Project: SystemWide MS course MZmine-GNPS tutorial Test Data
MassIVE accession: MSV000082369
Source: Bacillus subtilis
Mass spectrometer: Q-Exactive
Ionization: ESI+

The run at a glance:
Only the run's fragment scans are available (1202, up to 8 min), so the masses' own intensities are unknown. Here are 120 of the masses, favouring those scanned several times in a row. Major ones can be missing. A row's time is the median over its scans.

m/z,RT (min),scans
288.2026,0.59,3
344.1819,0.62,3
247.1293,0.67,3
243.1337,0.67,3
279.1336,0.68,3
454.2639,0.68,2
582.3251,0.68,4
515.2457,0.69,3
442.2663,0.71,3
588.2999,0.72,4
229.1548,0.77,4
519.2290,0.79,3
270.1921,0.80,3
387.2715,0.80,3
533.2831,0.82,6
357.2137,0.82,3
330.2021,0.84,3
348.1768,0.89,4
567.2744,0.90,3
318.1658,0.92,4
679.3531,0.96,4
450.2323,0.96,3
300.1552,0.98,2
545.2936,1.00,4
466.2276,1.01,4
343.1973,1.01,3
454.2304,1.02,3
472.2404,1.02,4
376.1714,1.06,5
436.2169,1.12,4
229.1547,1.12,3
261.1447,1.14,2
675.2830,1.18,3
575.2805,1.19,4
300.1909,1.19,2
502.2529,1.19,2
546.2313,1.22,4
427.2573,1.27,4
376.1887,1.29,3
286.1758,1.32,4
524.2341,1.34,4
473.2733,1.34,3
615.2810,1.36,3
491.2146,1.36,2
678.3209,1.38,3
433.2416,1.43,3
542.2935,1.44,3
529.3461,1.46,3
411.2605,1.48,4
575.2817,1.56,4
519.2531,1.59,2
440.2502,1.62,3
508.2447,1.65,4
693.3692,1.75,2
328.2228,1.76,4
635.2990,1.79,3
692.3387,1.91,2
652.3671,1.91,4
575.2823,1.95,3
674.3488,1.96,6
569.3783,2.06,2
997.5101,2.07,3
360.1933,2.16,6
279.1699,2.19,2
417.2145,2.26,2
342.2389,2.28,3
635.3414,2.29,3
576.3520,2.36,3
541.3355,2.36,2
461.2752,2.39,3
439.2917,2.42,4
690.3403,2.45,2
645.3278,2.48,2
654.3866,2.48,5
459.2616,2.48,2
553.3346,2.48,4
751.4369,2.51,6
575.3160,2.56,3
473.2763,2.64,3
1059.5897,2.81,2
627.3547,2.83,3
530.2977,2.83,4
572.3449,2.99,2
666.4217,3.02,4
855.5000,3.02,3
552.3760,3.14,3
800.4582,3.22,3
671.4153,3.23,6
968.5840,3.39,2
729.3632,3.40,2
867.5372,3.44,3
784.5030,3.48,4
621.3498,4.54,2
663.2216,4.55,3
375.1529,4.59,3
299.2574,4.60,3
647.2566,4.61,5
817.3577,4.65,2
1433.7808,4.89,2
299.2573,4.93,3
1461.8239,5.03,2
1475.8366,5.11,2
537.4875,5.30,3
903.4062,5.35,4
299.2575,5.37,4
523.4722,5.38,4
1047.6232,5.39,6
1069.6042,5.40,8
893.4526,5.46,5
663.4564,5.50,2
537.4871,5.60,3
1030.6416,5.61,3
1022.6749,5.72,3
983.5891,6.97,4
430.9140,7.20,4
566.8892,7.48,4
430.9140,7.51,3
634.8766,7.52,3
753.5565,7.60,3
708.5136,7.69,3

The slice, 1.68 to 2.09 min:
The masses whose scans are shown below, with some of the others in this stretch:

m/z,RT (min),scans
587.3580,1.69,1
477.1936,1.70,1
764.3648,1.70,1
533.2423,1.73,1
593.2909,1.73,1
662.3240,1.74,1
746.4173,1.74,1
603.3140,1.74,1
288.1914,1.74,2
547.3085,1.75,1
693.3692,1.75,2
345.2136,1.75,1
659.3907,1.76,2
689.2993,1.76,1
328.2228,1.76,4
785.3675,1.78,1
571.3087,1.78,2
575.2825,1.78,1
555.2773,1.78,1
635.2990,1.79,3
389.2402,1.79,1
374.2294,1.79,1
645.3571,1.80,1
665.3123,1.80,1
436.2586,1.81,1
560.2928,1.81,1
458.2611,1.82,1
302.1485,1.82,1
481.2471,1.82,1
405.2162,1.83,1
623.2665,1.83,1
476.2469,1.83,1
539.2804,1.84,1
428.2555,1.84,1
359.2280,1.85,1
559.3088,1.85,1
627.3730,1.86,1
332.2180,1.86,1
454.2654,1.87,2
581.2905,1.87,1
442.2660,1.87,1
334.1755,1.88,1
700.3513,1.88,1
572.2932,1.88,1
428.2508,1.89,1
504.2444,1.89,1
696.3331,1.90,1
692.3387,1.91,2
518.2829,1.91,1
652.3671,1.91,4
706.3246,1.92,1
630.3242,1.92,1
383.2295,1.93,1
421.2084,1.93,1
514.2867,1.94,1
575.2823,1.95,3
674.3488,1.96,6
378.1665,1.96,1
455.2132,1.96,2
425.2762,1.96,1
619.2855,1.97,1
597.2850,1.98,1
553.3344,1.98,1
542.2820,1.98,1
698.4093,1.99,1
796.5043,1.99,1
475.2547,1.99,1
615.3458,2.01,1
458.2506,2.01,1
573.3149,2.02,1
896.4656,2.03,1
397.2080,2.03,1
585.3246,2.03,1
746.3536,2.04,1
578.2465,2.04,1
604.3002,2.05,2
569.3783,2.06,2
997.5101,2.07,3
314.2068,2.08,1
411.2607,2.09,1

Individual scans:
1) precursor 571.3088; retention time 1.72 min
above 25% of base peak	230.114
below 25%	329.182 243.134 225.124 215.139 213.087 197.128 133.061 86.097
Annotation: Ion C25H43N6O9+, likely [M+H]+ of C25H42N6O9; structure open. (p = 0.98). Likely class: Polypeptides.
Peaks:
243.134 = C11H19N2O4+
230.114 = C9H16N3O4+
215.139 = C10H19N2O3+
213.087 = C9H13N2O4+
197.128 = C10H17N2O2+
133.061 = C4H9N2O3+
Possible structures for C25H42N6O9 [M+H]+ (probability):
CCC(C)C(NC(=O)C(N)CCC(=O)O)C(=O)NC(C(=O)N1CCCC1C(=O)NC(CC(N)=O)C(=O)O)C(C)C (0.49)
other (0.51)

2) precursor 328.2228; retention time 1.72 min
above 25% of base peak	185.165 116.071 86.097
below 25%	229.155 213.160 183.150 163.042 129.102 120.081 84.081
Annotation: Ion C16H30N3O4+, likely [M+H]+ of C16H29N3O4; structure open. (p = 0.97). Likely class: Carboxylic acids and derivatives.
Peaks:
229.155 = C11H21N2O3+ (C5H9NO lost)
213.160 = C11H21N2O2+ (C5H9NO2 lost)
185.165 = C10H21N2O+ (C6H9NO3 lost)
116.071 = C5H10NO2+
86.097 = C5H12N+
84.081 = C5H10N+
Possible structures for C16H29N3O4 [M+H]+ (probability):
Ile-Val-Pro, CCC(C)C(N)C(=O)NC(C(=O)N1CCCC1C(=O)O)C(C)C (0.10)
Val-Ile-Pro, CCC(C)C(NC(=O)C(N)C(C)C)C(=O)N1CCCC1C(=O)O (0.08)
Leu-Val-Pro, CC(C)CC(N)C(=O)NC(C(=O)N1CCCC1C(=O)O)C(C)C (0.06)
Val-Leu-Pro, CC(C)CC(NC(=O)C(N)C(C)C)C(=O)N1CCCC1C(=O)O (0.04)
other (0.72)

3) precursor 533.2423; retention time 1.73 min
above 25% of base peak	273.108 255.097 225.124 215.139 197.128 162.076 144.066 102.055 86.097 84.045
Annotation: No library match. No confident formula. Fragments with one fitting formula: 162.076 C6H12NO4+, 144.066 C6H10NO3+, 102.055 C4H8NO2+, 86.097 C5H12N+, 84.045 C4H6NO+. Possible markers: 86.097 (leucine or isoleucine immonium), 84.045 (glutamate or glutamine fragment).

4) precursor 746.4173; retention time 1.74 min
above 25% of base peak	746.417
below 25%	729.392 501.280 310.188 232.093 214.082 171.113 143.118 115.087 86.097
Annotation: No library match. Candidate ion formulas, none certain: C46H56N3O6+, score 0.44. Precursor loses NH3 to 729.392. Fragments with one fitting formula: 171.113 C8H15N2O2+, 143.118 C7H15N2O+, 115.087 C5H11N2O+, 86.097 C5H12N+. Possible markers: 86.097 (leucine or isoleucine immonium).

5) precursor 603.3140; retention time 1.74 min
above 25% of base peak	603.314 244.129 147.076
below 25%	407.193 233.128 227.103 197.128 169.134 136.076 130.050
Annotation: [M+H]+ of C29H42N6O8; probably CC(C)C(N)C(=O)N1CCCC1C(=O)NC(Cc1ccc(O)cc1)C(=O)N1CCCC1C(=O)NC(CCC(N)=O)C(=O)O or a near isomer. (p = 0.78). Likely class: Polypeptides.
Peaks:
603.314 = precursor
407.193 = C19H27N4O6+ (C10H16N2O2 lost)
244.129 = C10H18N3O4+
233.128 = C13H17N2O2+
227.103 = C10H15N2O4+
197.128 = C10H17N2O2+
169.134 = C9H17N2O+
147.076 = C5H11N2O3+
136.076 = C8H10NO+
130.050 = C5H8NO3+

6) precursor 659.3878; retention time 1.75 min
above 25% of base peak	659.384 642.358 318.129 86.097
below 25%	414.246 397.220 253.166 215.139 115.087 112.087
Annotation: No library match. Candidate ion formulas, none certain: C31H55N4O11+, score 0.29. Fragments with one fitting formula: 115.087 C5H11N2O+, 112.087 C5H10N3+, 86.097 C5H12N+. Possible markers: 86.097 (leucine or isoleucine immonium).

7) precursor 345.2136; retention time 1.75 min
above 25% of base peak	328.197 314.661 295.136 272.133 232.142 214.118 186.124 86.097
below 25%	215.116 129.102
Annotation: Tentative composition C15H29N4O5+. The call may need more than this one scan. (p = 0.59).
Peaks:
214.118 = C9H16N3O3+ (C6H13NO2 lost)
186.124 = C8H16N3O2+ (C7H13NO3 lost)
129.102 = C6H13N2O+
86.097 = C5H12N+

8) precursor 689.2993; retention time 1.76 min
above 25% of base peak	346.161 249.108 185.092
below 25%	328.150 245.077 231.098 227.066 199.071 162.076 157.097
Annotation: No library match. No confident formula. Fragments with one fitting formula: 162.076 C6H12NO4+, 157.097 C7H13N2O2+.

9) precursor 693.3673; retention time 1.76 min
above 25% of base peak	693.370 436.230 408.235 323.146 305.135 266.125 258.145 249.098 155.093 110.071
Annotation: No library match. No confident formula. Fragments with one fitting formula: 155.093 C6H11N4O+, 110.071 C5H8N3+. Possible markers: 110.071 (histidine immonium).

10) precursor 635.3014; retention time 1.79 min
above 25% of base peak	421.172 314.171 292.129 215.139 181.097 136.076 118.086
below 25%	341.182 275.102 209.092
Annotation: Ion C29H43N6O10+, likely [M+H]+ of C29H42N6O10; structure open. (p = 0.99). Likely class: Carboxylic acids and derivatives.
Peaks:
421.172 = C19H25N4O7+
341.182 = C15H25N4O5+
314.171 = C14H24N3O5+
292.129 = C14H18N3O4+
275.102 = C14H15N2O4+
215.139 = C10H19N2O3+
209.092 = C10H13N2O3+
181.097 = C9H13N2O2+
136.076 = C8H10NO+
118.086 = C5H12NO2+
Possible structures for C29H42N6O10 [M+H]+ (probability):
CC(C)C(NC(=O)C1CCCN1C(=O)C(CCC(=O)O)NC(=O)C(CCC(N)=O)NC(=O)C(N)Cc1ccc(O)cc1)C(=O)O (in silico) (0.23)
other (0.77)

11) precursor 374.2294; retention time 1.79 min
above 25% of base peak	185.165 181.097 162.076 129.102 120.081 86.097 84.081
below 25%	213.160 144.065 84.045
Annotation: Ion C17H32N3O6+, likely [M+H]+ of C17H31N3O6; structure open. A better scan would help confirm this. (p = 0.70).
Peaks:
213.160 = C11H21N2O2+ (C6H11NO4 lost)
185.165 = C10H21N2O+ (C7H11NO5 lost)
181.097 = C9H13N2O2+ (C8H19NO4 lost)
162.076 = C6H12NO4+
144.065 = C6H10NO3+
129.102 = C6H13N2O+
120.081 = C8H10N+
86.097 = C5H12N+
84.081 = C5H10N+
84.045 = C4H6NO+

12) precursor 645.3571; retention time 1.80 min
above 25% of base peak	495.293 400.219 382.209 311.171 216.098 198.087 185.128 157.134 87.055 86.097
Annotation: Ion C27H49N8O10+, likely [M+H]+ of C27H48N8O10; structure open. (p = 0.90). Likely class: Carboxylic acids and derivatives.
Peaks:
382.209 = C17H28N5O5+
216.098 = C8H14N3O4+
198.087 = C8H12N3O3+
185.128 = C9H17N2O2+
157.134 = C8H17N2O+
87.055 = C3H7N2O+
86.097 = C5H12N+

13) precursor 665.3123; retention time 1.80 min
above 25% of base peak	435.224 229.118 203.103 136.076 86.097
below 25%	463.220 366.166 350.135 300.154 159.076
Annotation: Ion C30H45N6O11+, likely [M+H]+ of C30H44N6O11; structure open. (p = 0.98). Likely class: Polypeptides.
Peaks:
463.220 = C22H31N4O7+
366.166 = C17H24N3O6+
350.135 = C16H20N3O6+
300.154 = C11H20N6O4+•
229.118 = C10H17N2O4+
203.103 = C8H15N2O4+
159.076 = C6H11N2O3+
136.076 = C8H10NO+
86.097 = C5H12N+
Possible structures for C30H44N6O11 [M+H]+ (probability):
CC(C)CC(N)C(=O)NC(CC(=O)O)C(=O)NC(C)C(=O)NC(Cc1ccc(O)cc1)C(=O)N1CCCC1C(=O)NC(CO)C(=O)O (in silico) (0.17)
other (0.83)

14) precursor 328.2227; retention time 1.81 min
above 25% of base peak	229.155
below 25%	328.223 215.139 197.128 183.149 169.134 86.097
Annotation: Ion C16H30N3O4+, likely [M+H]+ of C16H29N3O4; structure open. (p = 0.99). Likely class: Carboxylic acids and derivatives.
Peaks:
328.223 = precursor
229.155 = C11H21N2O3+ (C5H9NO lost)
215.139 = C10H19N2O3+ (C6H11NO lost)
197.128 = C10H17N2O2+ (C6H13NO2 lost)
169.134 = C9H17N2O+ (C7H13NO3 lost)
Possible structures for C16H29N3O4 [M+H]+ (probability):
Diprotin B, CC(C)CC(NC(=O)C1CCCN1C(=O)C(N)C(C)C)C(=O)O (0.50)
CCC(C)C(NC(=O)C1CCCN1C(=O)C(N)C(C)C)C(=O)O (0.31)
other (0.19)

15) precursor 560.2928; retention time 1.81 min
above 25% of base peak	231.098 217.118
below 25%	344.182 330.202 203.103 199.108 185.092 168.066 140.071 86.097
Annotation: Ion C24H42N5O10+, likely [M+H]+ of C24H41N5O10; structure open. (p = 0.99). Likely class: Polypeptides.
Peaks:
330.202 = C15H28N3O5+
231.098 = C9H15N2O5+
217.118 = C9H17N2O4+
203.103 = C8H15N2O4+
199.108 = C9H15N2O3+
86.097 = C5H12N+
Possible structures for C24H41N5O10 [M+H]+ (probability):
CCC(C)C(NC(=O)C(CCC(=O)O)NC(=O)C(N)C(C)O)C(=O)N1CCCC1C(=O)NC(C(=O)O)C(C)O (in silico) (0.12)
CC(C)CC(NC(=O)C(CCC(=O)O)NC(=O)C(N)C(C)O)C(=O)N1CCCC1C(=O)NC(C(=O)O)C(C)O (in silico) (0.07)
other (0.81)

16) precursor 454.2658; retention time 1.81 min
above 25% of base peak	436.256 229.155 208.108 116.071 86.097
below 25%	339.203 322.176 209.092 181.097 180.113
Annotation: Ion C21H36N5O6+, likely [M+H]+ of C21H35N5O6; structure open. (p = 0.97). Likely class: Polypeptides.
Peaks:
436.256 = C21H34N5O5+ (H2O lost)
339.203 = C16H27N4O4+ (C5H9NO2 lost)
322.176 = C16H24N3O4+ (C5H12N2O2 lost)
229.155 = C11H21N2O3+
209.092 = C10H13N2O3+
208.108 = C10H14N3O2+
181.097 = C9H13N2O2+
180.113 = C9H14N3O+
116.071 = C5H10NO2+
86.097 = C5H12N+
Possible structures for C21H35N5O6 [M+H]+ (probability):
CC(C)CC(NC(=O)C1CCCN1C(=O)C(N)CCC(N)=O)C(=O)N1CCCC1C(=O)O (in silico) (0.09)
CCC(C)C(NC(=O)C1CCCN1C(=O)C(N)CCC(N)=O)C(=O)N1CCCC1C(=O)O (in silico) (0.05)
other (0.86)

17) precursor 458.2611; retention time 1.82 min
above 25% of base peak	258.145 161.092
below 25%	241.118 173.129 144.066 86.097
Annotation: Ion C20H36N5O7+, likely [M+H]+ of C20H35N5O7; structure open. (p = 0.99). Likely class: Carboxylic acids and derivatives.
Peaks:
258.145 = C11H20N3O4+
241.118 = C11H17N2O4+
173.129 = C8H17N2O2+
161.092 = C6H13N2O3+
144.066 = C6H10NO3+

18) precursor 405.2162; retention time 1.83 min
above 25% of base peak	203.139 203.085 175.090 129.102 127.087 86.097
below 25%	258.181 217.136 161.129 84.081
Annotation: Ion C17H33N4O5S+, likely [M+H]+ of C17H32N4O5S; structure open. (p = 0.96). Likely class: Polypeptides.
Peaks:
258.181 = C12H24N3O3+ (C5H9NO2S lost)
203.139 = C9H19N2O3+
175.090 = C7H15N2OS+
161.129 = C7H17N2O2+
129.102 = C6H13N2O+
127.087 = C6H11N2O+
86.097 = C5H12N+
84.081 = C5H10N+

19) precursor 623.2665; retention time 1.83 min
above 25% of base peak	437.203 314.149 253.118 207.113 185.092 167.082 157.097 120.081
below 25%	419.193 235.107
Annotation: Ion C27H39N6O11+, likely [M+H]+ of C27H38N6O11; structure open. (p = 0.98). Likely class: Polypeptides.
Peaks:
419.193 = C20H27N4O6+
314.149 = C15H18N6O2+•
253.118 = C12H17N2O4+
235.107 = C12H15N2O3+
207.113 = C11H15N2O2+
185.092 = C8H13N2O3+
167.082 = C8H11N2O2+
157.097 = C7H13N2O2+
120.081 = C8H10N+

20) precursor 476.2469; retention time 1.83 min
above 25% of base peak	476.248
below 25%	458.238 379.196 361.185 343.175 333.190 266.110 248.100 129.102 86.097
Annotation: Appears at about the same time as scan 16, and the two masses fit one molecule, C21H35N5O6, as [M+H]+ there and [M+Na]+ here. That would make the ion C21H35N5NaO6+.
Peaks:
476.248 = precursor
458.238 = C21H33N5NaO5+ (H2O lost)
379.196 = C16H28N4NaO5+ (C5H7NO lost)
361.185 = C16H26N4NaO4+ (C5H9NO2 lost)
343.175 = C16H24N4NaO3+ (C5H11NO3 lost)
333.190 = C15H26N4NaO3+ (C6H9NO3 lost)
266.110 = C7H16N5O6+
248.100 = C10H15N3NaO3+
129.102 = C6H13N2O+
86.097 = C5H12N+
Possible structures for C21H35N5O6 [M+Na]+ (probability):
CCC(C)C(NC(=O)C1CCCN1C(=O)C(N)CCC(N)=O)C(=O)N1CCCC1C(=O)O (in silico) (0.05)
CC(C)CC(NC(=O)C1CCCN1C(=O)C(N)CCC(N)=O)C(=O)N1CCCC1C(=O)O (in silico) (0.05)
other (0.90)

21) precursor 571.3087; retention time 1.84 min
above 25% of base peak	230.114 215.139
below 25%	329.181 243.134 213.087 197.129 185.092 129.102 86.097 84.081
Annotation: [M+H]+ of C25H42N6O9; a weak lead is CCC(C)C(NC(=O)C(N)CCC(=O)O)C(=O)NC(C(=O)N1CCCC1C(=O)NC(CC(N)=O)C(=O)O)C(C)C or something close to it. (p = 0.53). Likely class: Polypeptides.
Peaks:
243.134 = C11H19N2O4+
230.114 = C9H16N3O4+
215.139 = C10H19N2O3+
213.087 = C9H13N2O4+
197.129 = C10H17N2O2+
185.092 = C8H13N2O3+
129.102 = C6H13N2O+
86.097 = C5H12N+
84.081 = C5H10N+
Possible structures for C25H42N6O9 [M+H]+ (probability):
CCC(C)C(NC(=O)C(N)CCC(=O)O)C(=O)NC(C(=O)N1CCCC1C(=O)NC(CC(N)=O)C(=O)O)C(C)C (0.28)
other (0.72)

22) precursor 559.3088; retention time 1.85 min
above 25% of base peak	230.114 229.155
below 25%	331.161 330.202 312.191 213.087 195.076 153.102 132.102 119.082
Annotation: Ion C24H43N6O9+, likely [M+H]+ of C24H42N6O9; structure open. (p = 1.00).
Peaks:
331.161 = C13H23N4O6+
330.202 = C15H28N3O5+
312.191 = C15H26N3O4+
230.114 = C9H16N3O4+
229.155 = C11H21N2O3+
213.087 = C9H13N2O4+
195.076 = C9H11N2O3+
153.102 = C8H13N2O+
132.102 = C6H14NO2+
119.082 = C4H11N2O2+

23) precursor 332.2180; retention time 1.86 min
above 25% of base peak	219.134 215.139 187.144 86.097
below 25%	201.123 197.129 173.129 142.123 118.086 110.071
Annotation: Ion C15H30N3O5+, likely [M+H]+ of C15H29N3O5; structure open. (p = 1.00). Likely class: Polypeptides.
Peaks:
219.134 = C9H19N2O4+ (C6H11NO lost)
215.139 = C10H19N2O3+ (C5H11NO2 lost)
201.123 = C9H17N2O3+ (C6H13NO2 lost)
197.129 = C10H17N2O2+ (C5H13NO3 lost)
187.144 = C9H19N2O2+ (C6H11NO3 lost)
173.129 = C8H17N2O2+ (C7H13NO3 lost)
142.123 = C8H16NO+ (C7H14N2O4 lost)
118.086 = C5H12NO2+
110.071 = C5H8N3+
86.097 = C5H12N+
Possible structures for C15H29N3O5 [M+H]+ (probability):
Ile-Thr-Val, CCC(C)C(N)C(=O)NC(C(=O)NC(C(=O)O)C(C)C)C(C)O (0.28)
Leu-Thr-Val, CC(C)CC(N)C(=O)NC(C(=O)NC(C(=O)O)C(C)C)C(C)O (0.18)
other (0.54)

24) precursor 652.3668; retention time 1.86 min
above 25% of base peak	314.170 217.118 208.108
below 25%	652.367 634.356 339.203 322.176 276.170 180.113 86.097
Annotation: Ion C30H50N7O9+, likely [M+H]+ of C30H49N7O9; structure open. (p = 0.98). Likely class: Polypeptides.
Peaks:
652.367 = precursor
634.356 = C30H48N7O8+ (H2O lost)
339.203 = C16H27N4O4+
322.176 = C16H24N3O4+
314.170 = C14H24N3O5+
276.170 = C15H22N3O2+
217.118 = C9H17N2O4+
208.108 = C10H14N3O2+
180.113 = C9H14N3O+
86.097 = C5H12N+
Possible structures for C30H49N7O9 [M+H]+ (probability):
CC(C)CC(NC(=O)C1CCCN1C(=O)C(N)CCC(N)=O)C(=O)N1CCCC1C(=O)N1CCCC1C(=O)NC(C(=O)O)C(C)O (in silico) (0.16)
other (0.84)

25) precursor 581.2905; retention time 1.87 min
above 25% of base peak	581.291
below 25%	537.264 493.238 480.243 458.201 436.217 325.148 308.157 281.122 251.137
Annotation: Comes out with scan 22, and together they fit one molecule, C24H42N6O9, as [M+H]+ there and [M+Na]+ here. The ion is then C24H42N6NaO9+.
Peaks:
581.291 = precursor
537.264 = C22H38N6NaO8+ (C2H4O lost)
493.238 = C20H34N6NaO7+ (C4H8O2 lost)
480.243 = C20H35N5NaO7+ (C4H7NO2 lost)
436.217 = C18H31N5NaO6+ (C6H11NO3 lost)
251.137 = C11H20N2NaO3+

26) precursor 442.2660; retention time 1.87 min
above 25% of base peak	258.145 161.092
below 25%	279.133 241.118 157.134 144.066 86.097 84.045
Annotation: Ion C20H36N5O6+, likely [M+H]+ of C20H35N5O6; structure open. (p = 0.98).
Peaks:
258.145 = C11H20N3O4+ (C9H16N2O2 lost)
241.118 = C11H17N2O4+
161.092 = C6H13N2O3+
157.134 = C8H17N2O+
144.066 = C6H10NO3+
86.097 = C5H12N+

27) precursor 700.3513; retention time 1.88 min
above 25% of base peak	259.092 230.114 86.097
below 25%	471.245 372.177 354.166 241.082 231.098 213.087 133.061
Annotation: Ion C30H50N7O12+, likely [M+H]+ of C30H49N7O12; structure open. (p = 0.99). Likely class: Carboxylic acids and derivatives.
Peaks:
354.166 = C16H24N3O6+
259.092 = C10H15N2O6+
241.082 = C10H13N2O5+
231.098 = C9H15N2O5+
230.114 = C9H16N3O4+
213.087 = C9H13N2O4+
133.061 = C4H9N2O3+
86.097 = C5H12N+
Possible structures for C30H49N7O12 [M+H]+ (probability):
CCC(C)C(NC(=O)C(CCC(=O)O)NC(=O)C(N)CCC(=O)O)C(=O)NC(C(=O)N1CCCC1C(=O)NC(CC(N)=O)C(=O)O)C(C)C (0.49)
other (0.51)

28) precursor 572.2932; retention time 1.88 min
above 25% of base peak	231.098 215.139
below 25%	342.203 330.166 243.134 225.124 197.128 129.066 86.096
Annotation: Ion C25H42N5O10+, likely [M+H]+ of C25H41N5O10; structure open. (p = 0.99).
Peaks:
330.166 = C14H24N3O6+
243.134 = C11H19N2O4+
231.098 = C9H15N2O5+
215.139 = C10H19N2O3+
197.128 = C10H17N2O2+
86.096 = C5H12N+
Possible structures for C25H41N5O10 [M+H]+ (probability):
CCC(C)C(NC(=O)C(N)CCC(=O)O)C(=O)NC(C(=O)N1CCCC1C(=O)NC(CC(=O)O)C(=O)O)C(C)C (in silico) (0.06)
CC(C)CC(NC(=O)C(N)CCC(=O)O)C(=O)NC(C(=O)N1CCCC1C(=O)NC(CC(=O)O)C(=O)O)C(C)C (in silico) (0.04)
other (0.90)

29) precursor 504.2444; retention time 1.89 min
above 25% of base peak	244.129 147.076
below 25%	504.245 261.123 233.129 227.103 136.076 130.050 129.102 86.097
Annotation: Ion formula C24H34N5O7+; adduct and structure open. (p = 1.00). Likely class: Polypeptides.
Peaks:
504.245 = precursor
244.129 = C10H18N3O4+
233.129 = C13H17N2O2+
227.103 = C10H15N2O4+
147.076 = C5H11N2O3+
136.076 = C8H10NO+
130.050 = C5H8NO3+
86.097 = C5H12N+

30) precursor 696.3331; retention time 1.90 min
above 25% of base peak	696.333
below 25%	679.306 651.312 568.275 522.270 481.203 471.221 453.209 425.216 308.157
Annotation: Appears at about the same time as scan 24, and the two masses fit one molecule, C30H49N7O9, as [M+H]+ there and [M+2Na-H]+ here. From this scan alone: Ion C32H47N7NaO9+, likely [M+Na]+ of C32H47N7O9; structure open. (p = 1.00).
Peaks:
696.333 = precursor
679.306 = C32H44N6NaO9+ (NH3 lost)
651.312 = C31H44N6NaO8+ (CH3NO lost)
Possible structures for C32H47N7O9 [M+Na]+ (probability):
CC(N)C(=O)NC(C(=O)N1CCCC1C(=O)NC(Cc1ccc(O)cc1)C(=O)N1CCCC1C(=O)NC(CCC(N)=O)C(=O)O)C(C)C (0.43)
CC(=O)NCCCCC(N)C(=O)N1CCCC1C(=O)NC(Cc1ccc(O)cc1)C(=O)N1CCCC1C(=O)NC(CCC(N)=O)C(=O)O (in silico) (0.05)
other (0.52)

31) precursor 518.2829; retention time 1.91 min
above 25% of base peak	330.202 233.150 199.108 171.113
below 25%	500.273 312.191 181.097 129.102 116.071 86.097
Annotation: Ion C22H40N5O9+, likely [M+H]+ of C22H39N5O9; structure open. (p = 0.99). Likely class: Polypeptides.
Peaks:
500.273 = C22H38N5O8+ (H2O lost)
330.202 = C15H28N3O5+ (C7H12N2O4 lost)
312.191 = C15H26N3O4+
233.150 = C10H21N2O4+
199.108 = C9H15N2O3+
181.097 = C9H13N2O2+
171.113 = C8H15N2O2+
129.102 = C6H13N2O+
116.071 = C5H10NO2+
86.097 = C5H12N+

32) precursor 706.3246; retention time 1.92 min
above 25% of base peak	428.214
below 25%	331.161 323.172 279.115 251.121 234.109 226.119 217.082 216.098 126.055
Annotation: Ion C32H48N7O9S+, likely [M+H]+ of C32H47N7O9S; structure open. (p = 0.94). Likely class: Polypeptides.
Peaks:
428.214 = C18H30N5O7+
331.161 = C13H23N4O6+
323.172 = C15H23N4O4+
279.115 = C14H19N2O2S+
251.121 = C13H19N2OS+
234.109 = C8H16N3O5+
226.119 = C10H16N3O3+
217.082 = C8H13N2O5+
216.098 = C8H14N3O4+
126.055 = C6H8NO2+
Possible structures for C32H47N7O9S [M+H]+ (probability):
CSCCC(N)C(=O)NC(Cc1ccccc1)C(=O)N1CCCC1C(=O)N1CCCC1C(=O)NC(CCC(N)=O)C(=O)NC(CO)C(=O)O (in silico) (0.19)
other (0.81)

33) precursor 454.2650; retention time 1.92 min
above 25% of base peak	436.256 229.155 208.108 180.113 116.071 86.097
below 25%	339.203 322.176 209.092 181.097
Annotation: Ion C21H36N5O6+, likely [M+H]+ of C21H35N5O6; structure open. (p = 0.97). Likely class: Polypeptides.
Peaks:
436.256 = C21H34N5O5+ (H2O lost)
339.203 = C16H27N4O4+ (C5H9NO2 lost)
322.176 = C16H24N3O4+ (C5H12N2O2 lost)
229.155 = C11H21N2O3+
209.092 = C10H13N2O3+
208.108 = C10H14N3O2+
181.097 = C9H13N2O2+
180.113 = C9H14N3O+
116.071 = C5H10NO2+
86.097 = C5H12N+
Possible structures for C21H35N5O6 [M+H]+ (probability):
CC(C)CC(NC(=O)C1CCCN1C(=O)C(N)CCC(N)=O)C(=O)N1CCCC1C(=O)O (in silico) (0.09)
CCC(C)C(NC(=O)C1CCCN1C(=O)C(N)CCC(N)=O)C(=O)N1CCCC1C(=O)O (in silico) (0.05)
other (0.86)

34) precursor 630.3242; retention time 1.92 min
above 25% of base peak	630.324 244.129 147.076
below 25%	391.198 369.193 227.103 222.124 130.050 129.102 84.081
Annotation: Ion C30H44N7O8+, likely [M+H]+ of C30H43N7O8; structure open. (p = 0.97). Likely class: Polypeptides.
Peaks:
630.324 = precursor
391.198 = C19H27N4O5+
369.193 = C20H25N4O3+
244.129 = C10H18N3O4+
227.103 = C10H15N2O4+
222.124 = C11H16N3O2+
147.076 = C5H11N2O3+
130.050 = C5H8NO3+
129.102 = C6H13N2O+
84.081 = C5H10N+
Possible structures for C30H43N7O8 [M+H]+ (probability):
NCCCCC(NC(=O)C1CCC(=O)N1)C(=O)NC(Cc1ccccc1)C(=O)N1CCCC1C(=O)NC(CCC(N)=O)C(=O)O (in silico) (0.23)
other (0.77)

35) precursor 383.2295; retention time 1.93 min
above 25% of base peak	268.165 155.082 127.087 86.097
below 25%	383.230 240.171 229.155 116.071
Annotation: Ion C18H31N4O5+, likely [M+H]+ of C18H30N4O5; structure open. (p = 0.98). Likely class: Polypeptides.
Peaks:
383.230 = precursor
268.165 = C13H22N3O3+ (C5H9NO2 lost)
240.171 = C12H22N3O2+ (C6H9NO3 lost)
155.082 = C7H11N2O2+
127.087 = C6H11N2O+
116.071 = C5H10NO2+
86.097 = C5H12N+
Possible structures for C18H30N4O5 [M+H]+ (probability):
CCC(C)C(NC(=O)C1CCCN1C(=O)CN)C(=O)N1CCCC1C(=O)O (0.18)
CC(C)CC(NC(=O)C1CCCN1C(=O)CN)C(=O)N1CCCC1C(=O)O (in silico) (0.08)
other (0.74)

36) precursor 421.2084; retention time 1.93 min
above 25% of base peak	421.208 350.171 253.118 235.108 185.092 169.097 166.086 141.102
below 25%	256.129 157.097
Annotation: Ion C20H29N4O6+, likely [M+H]+ of C20H28N4O6; structure open. (p = 1.00).
Peaks:
421.208 = precursor
350.171 = C17H24N3O5+ (C3H5NO lost)
256.129 = C11H18N3O4+ (C9H11NO2 lost)
253.118 = C12H17N2O4+ (C8H12N2O2 lost)
235.108 = C12H15N2O3+ (C8H14N2O3 lost)
185.092 = C8H13N2O3+
169.097 = C8H13N2O2+
166.086 = C9H12NO2+
157.097 = C7H13N2O2+
141.102 = C7H13N2O+
Possible structures for C20H28N4O6 [M+H]+ (probability):
CC(N)C(=O)N1CCCC1C(=O)NC(CO)C(=O)NC(Cc1ccccc1)C(=O)O (in silico) (0.22)
other (0.78)

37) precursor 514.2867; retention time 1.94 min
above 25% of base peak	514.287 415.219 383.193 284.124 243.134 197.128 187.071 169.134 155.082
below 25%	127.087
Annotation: Ion C23H40N5O8+, likely [M+H]+ of C23H39N5O8; structure open. (p = 0.95).
Peaks:
514.287 = precursor
415.219 = C18H31N4O7+ (C5H9NO lost)
383.193 = C17H27N4O6+ (C6H13NO2 lost)
284.124 = C12H18N3O5+
243.134 = C11H19N2O4+
197.128 = C10H17N2O2+
187.071 = C7H11N2O4+
169.134 = C9H17N2O+
155.082 = C7H11N2O2+
127.087 = C6H11N2O+

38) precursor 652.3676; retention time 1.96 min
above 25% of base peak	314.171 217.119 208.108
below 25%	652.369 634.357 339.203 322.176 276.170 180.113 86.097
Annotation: Ion C30H50N7O9+, likely [M+H]+ of C30H49N7O9; structure open. (p = 0.98). Likely class: Polypeptides.
Peaks:
652.369 = precursor
634.357 = C30H48N7O8+ (H2O lost)
339.203 = C16H27N4O4+
322.176 = C16H24N3O4+
314.171 = C14H24N3O5+
276.170 = C15H22N3O2+
217.119 = C9H17N2O4+
208.108 = C10H14N3O2+
180.113 = C9H14N3O+
86.097 = C5H12N+
Possible structures for C30H49N7O9 [M+H]+ (probability):
CC(C)CC(NC(=O)C1CCCN1C(=O)C(N)CCC(N)=O)C(=O)N1CCCC1C(=O)N1CCCC1C(=O)NC(C(=O)O)C(C)O (in silico) (0.16)
other (0.84)

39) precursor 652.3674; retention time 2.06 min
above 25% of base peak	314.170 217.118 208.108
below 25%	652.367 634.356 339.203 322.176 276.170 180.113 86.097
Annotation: Ion C30H50N7O9+, likely [M+H]+ of C30H49N7O9; structure open. (p = 0.98). Likely class: Polypeptides.
Peaks:
652.367 = precursor
634.356 = C30H48N7O8+ (H2O lost)
339.203 = C16H27N4O4+
322.176 = C16H24N3O4+
314.170 = C14H24N3O5+
276.170 = C15H22N3O2+
217.118 = C9H17N2O4+
208.108 = C10H14N3O2+
180.113 = C9H14N3O+
86.097 = C5H12N+
Possible structures for C30H49N7O9 [M+H]+ (probability):
CC(C)CC(NC(=O)C1CCCN1C(=O)C(N)CCC(N)=O)C(=O)N1CCCC1C(=O)N1CCCC1C(=O)NC(C(=O)O)C(C)O (in silico) (0.16)
other (0.84)

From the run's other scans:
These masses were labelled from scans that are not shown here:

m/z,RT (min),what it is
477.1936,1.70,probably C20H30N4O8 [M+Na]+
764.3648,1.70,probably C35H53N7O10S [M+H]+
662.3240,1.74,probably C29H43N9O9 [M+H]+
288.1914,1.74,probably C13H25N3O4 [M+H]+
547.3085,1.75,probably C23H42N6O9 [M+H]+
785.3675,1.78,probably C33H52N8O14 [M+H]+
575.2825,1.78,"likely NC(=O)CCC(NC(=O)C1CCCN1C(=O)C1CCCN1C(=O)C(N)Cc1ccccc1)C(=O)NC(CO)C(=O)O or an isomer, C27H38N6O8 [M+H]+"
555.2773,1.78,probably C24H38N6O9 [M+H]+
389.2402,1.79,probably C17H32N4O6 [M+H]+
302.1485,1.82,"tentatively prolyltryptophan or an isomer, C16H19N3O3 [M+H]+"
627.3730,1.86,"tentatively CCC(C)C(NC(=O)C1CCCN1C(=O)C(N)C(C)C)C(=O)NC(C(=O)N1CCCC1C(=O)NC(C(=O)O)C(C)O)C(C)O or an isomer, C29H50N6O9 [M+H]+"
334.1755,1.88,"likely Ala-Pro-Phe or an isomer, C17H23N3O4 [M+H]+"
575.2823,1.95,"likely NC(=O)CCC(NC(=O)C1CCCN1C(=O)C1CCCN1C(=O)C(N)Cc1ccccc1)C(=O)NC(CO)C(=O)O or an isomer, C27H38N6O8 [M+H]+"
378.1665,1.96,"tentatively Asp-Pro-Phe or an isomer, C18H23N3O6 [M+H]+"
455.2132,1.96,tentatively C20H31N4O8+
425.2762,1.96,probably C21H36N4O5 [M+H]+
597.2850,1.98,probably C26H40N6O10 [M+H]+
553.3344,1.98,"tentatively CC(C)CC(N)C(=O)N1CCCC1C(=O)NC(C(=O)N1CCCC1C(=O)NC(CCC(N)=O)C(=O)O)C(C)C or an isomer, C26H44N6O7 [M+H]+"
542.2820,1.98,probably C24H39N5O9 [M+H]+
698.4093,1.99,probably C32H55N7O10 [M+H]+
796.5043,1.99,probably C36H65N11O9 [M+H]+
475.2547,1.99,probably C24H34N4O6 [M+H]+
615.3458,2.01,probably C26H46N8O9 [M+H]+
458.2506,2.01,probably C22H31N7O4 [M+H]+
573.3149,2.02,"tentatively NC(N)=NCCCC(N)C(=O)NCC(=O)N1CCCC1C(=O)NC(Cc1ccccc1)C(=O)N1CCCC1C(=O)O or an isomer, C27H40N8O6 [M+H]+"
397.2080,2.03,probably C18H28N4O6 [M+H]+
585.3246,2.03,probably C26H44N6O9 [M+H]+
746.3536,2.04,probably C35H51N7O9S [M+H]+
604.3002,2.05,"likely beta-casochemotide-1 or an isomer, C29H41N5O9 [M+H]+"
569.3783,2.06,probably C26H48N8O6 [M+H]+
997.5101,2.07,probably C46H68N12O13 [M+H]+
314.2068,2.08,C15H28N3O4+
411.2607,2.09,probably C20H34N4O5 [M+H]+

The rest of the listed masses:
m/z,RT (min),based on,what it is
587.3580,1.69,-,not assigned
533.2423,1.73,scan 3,not assigned
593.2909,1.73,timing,probably [M+Na]+ of the molecule that gives 571.3087 (C25H42N6O9)
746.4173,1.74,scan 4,not assigned
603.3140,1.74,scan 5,"likely CC(C)C(N)C(=O)N1CCCC1C(=O)NC(Cc1ccc(O)cc1)C(=O)N1CCCC1C(=O)NC(CCC(N)=O)C(=O)O or an isomer, C29H42N6O8 [M+H]+"
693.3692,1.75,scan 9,not assigned
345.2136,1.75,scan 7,tentatively C15H29N4O5+
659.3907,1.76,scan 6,not assigned
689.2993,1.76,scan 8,not assigned
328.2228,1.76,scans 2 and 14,probably C16H29N3O4 [M+H]+
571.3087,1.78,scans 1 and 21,"tentatively CCC(C)C(NC(=O)C(N)CCC(=O)O)C(=O)NC(C(=O)N1CCCC1C(=O)NC(CC(N)=O)C(=O)O)C(C)C or an isomer, C25H42N6O9 [M+H]+"
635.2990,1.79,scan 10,probably C29H42N6O10 [M+H]+
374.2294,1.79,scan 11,probably C17H31N3O6 [M+H]+
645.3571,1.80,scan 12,probably C27H48N8O10 [M+H]+
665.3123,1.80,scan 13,probably C30H44N6O11 [M+H]+
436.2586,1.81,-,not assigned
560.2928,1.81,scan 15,probably C24H41N5O10 [M+H]+
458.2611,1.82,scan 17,probably C20H35N5O7 [M+H]+
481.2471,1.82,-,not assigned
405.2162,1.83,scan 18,probably C17H32N4O5S [M+H]+
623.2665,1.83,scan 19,probably C27H38N6O11 [M+H]+
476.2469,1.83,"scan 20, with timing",probably [M+Na]+ of the molecule that gives 454.2654 (C21H35N5O6)
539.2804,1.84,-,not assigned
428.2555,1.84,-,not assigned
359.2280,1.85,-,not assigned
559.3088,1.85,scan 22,probably C24H42N6O9 [M+H]+
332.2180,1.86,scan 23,probably C15H29N3O5 [M+H]+
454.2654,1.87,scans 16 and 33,probably C21H35N5O6 [M+H]+
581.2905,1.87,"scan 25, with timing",probably [M+Na]+ of the molecule that gives 559.3088 (C24H42N6O9)
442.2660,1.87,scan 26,probably C20H35N5O6 [M+H]+
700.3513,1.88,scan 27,probably C30H49N7O12 [M+H]+
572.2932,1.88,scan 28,probably C25H41N5O10 [M+H]+
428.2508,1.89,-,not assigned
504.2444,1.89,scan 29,C24H34N5O7+
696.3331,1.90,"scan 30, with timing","probably C32H47N7O9 [M+Na]+, though it may just be [M+2Na-H]+ of the molecule that gives 652.3671 (C30H49N7O9)"
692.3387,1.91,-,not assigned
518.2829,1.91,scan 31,probably C22H39N5O9 [M+H]+
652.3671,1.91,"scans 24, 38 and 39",probably C30H49N7O9 [M+H]+
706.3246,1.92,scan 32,probably C32H47N7O9S [M+H]+
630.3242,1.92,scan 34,probably C30H43N7O8 [M+H]+
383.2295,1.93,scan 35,probably C18H30N4O5 [M+H]+
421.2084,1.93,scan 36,probably C20H28N4O6 [M+H]+
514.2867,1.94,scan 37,probably C23H39N5O8 [M+H]+
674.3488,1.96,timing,probably [M+Na]+ of the molecule that gives 652.3671 (C30H49N7O9)
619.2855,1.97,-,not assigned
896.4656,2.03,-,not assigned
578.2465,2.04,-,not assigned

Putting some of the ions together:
- At 1.78 min, 2 masses probably come from one molecule, tentatively CCC(C)C(NC(=O)C(N)CCC(=O)O)C(=O)NC(C(=O)N1CCCC1C(=O)NC(CC(N)=O)C(=O)O)C(C)C or an isomer (C25H42N6O9): 571.3087 [M+H]+ and 593.2909 [M+Na]+.
- At 1.85 min, 2 masses probably come from one molecule, C24H42N6O9: 559.3088 [M+H]+ and 581.2905 [M+Na]+.
- At 1.87 min, 2 masses probably come from one molecule, C21H35N5O6: 454.2654 [M+H]+ and 476.2469 [M+Na]+.
- At 1.91 min, 2 masses probably come from one molecule, C30H49N7O9: 652.3671 [M+H]+ and 674.3488 [M+Na]+.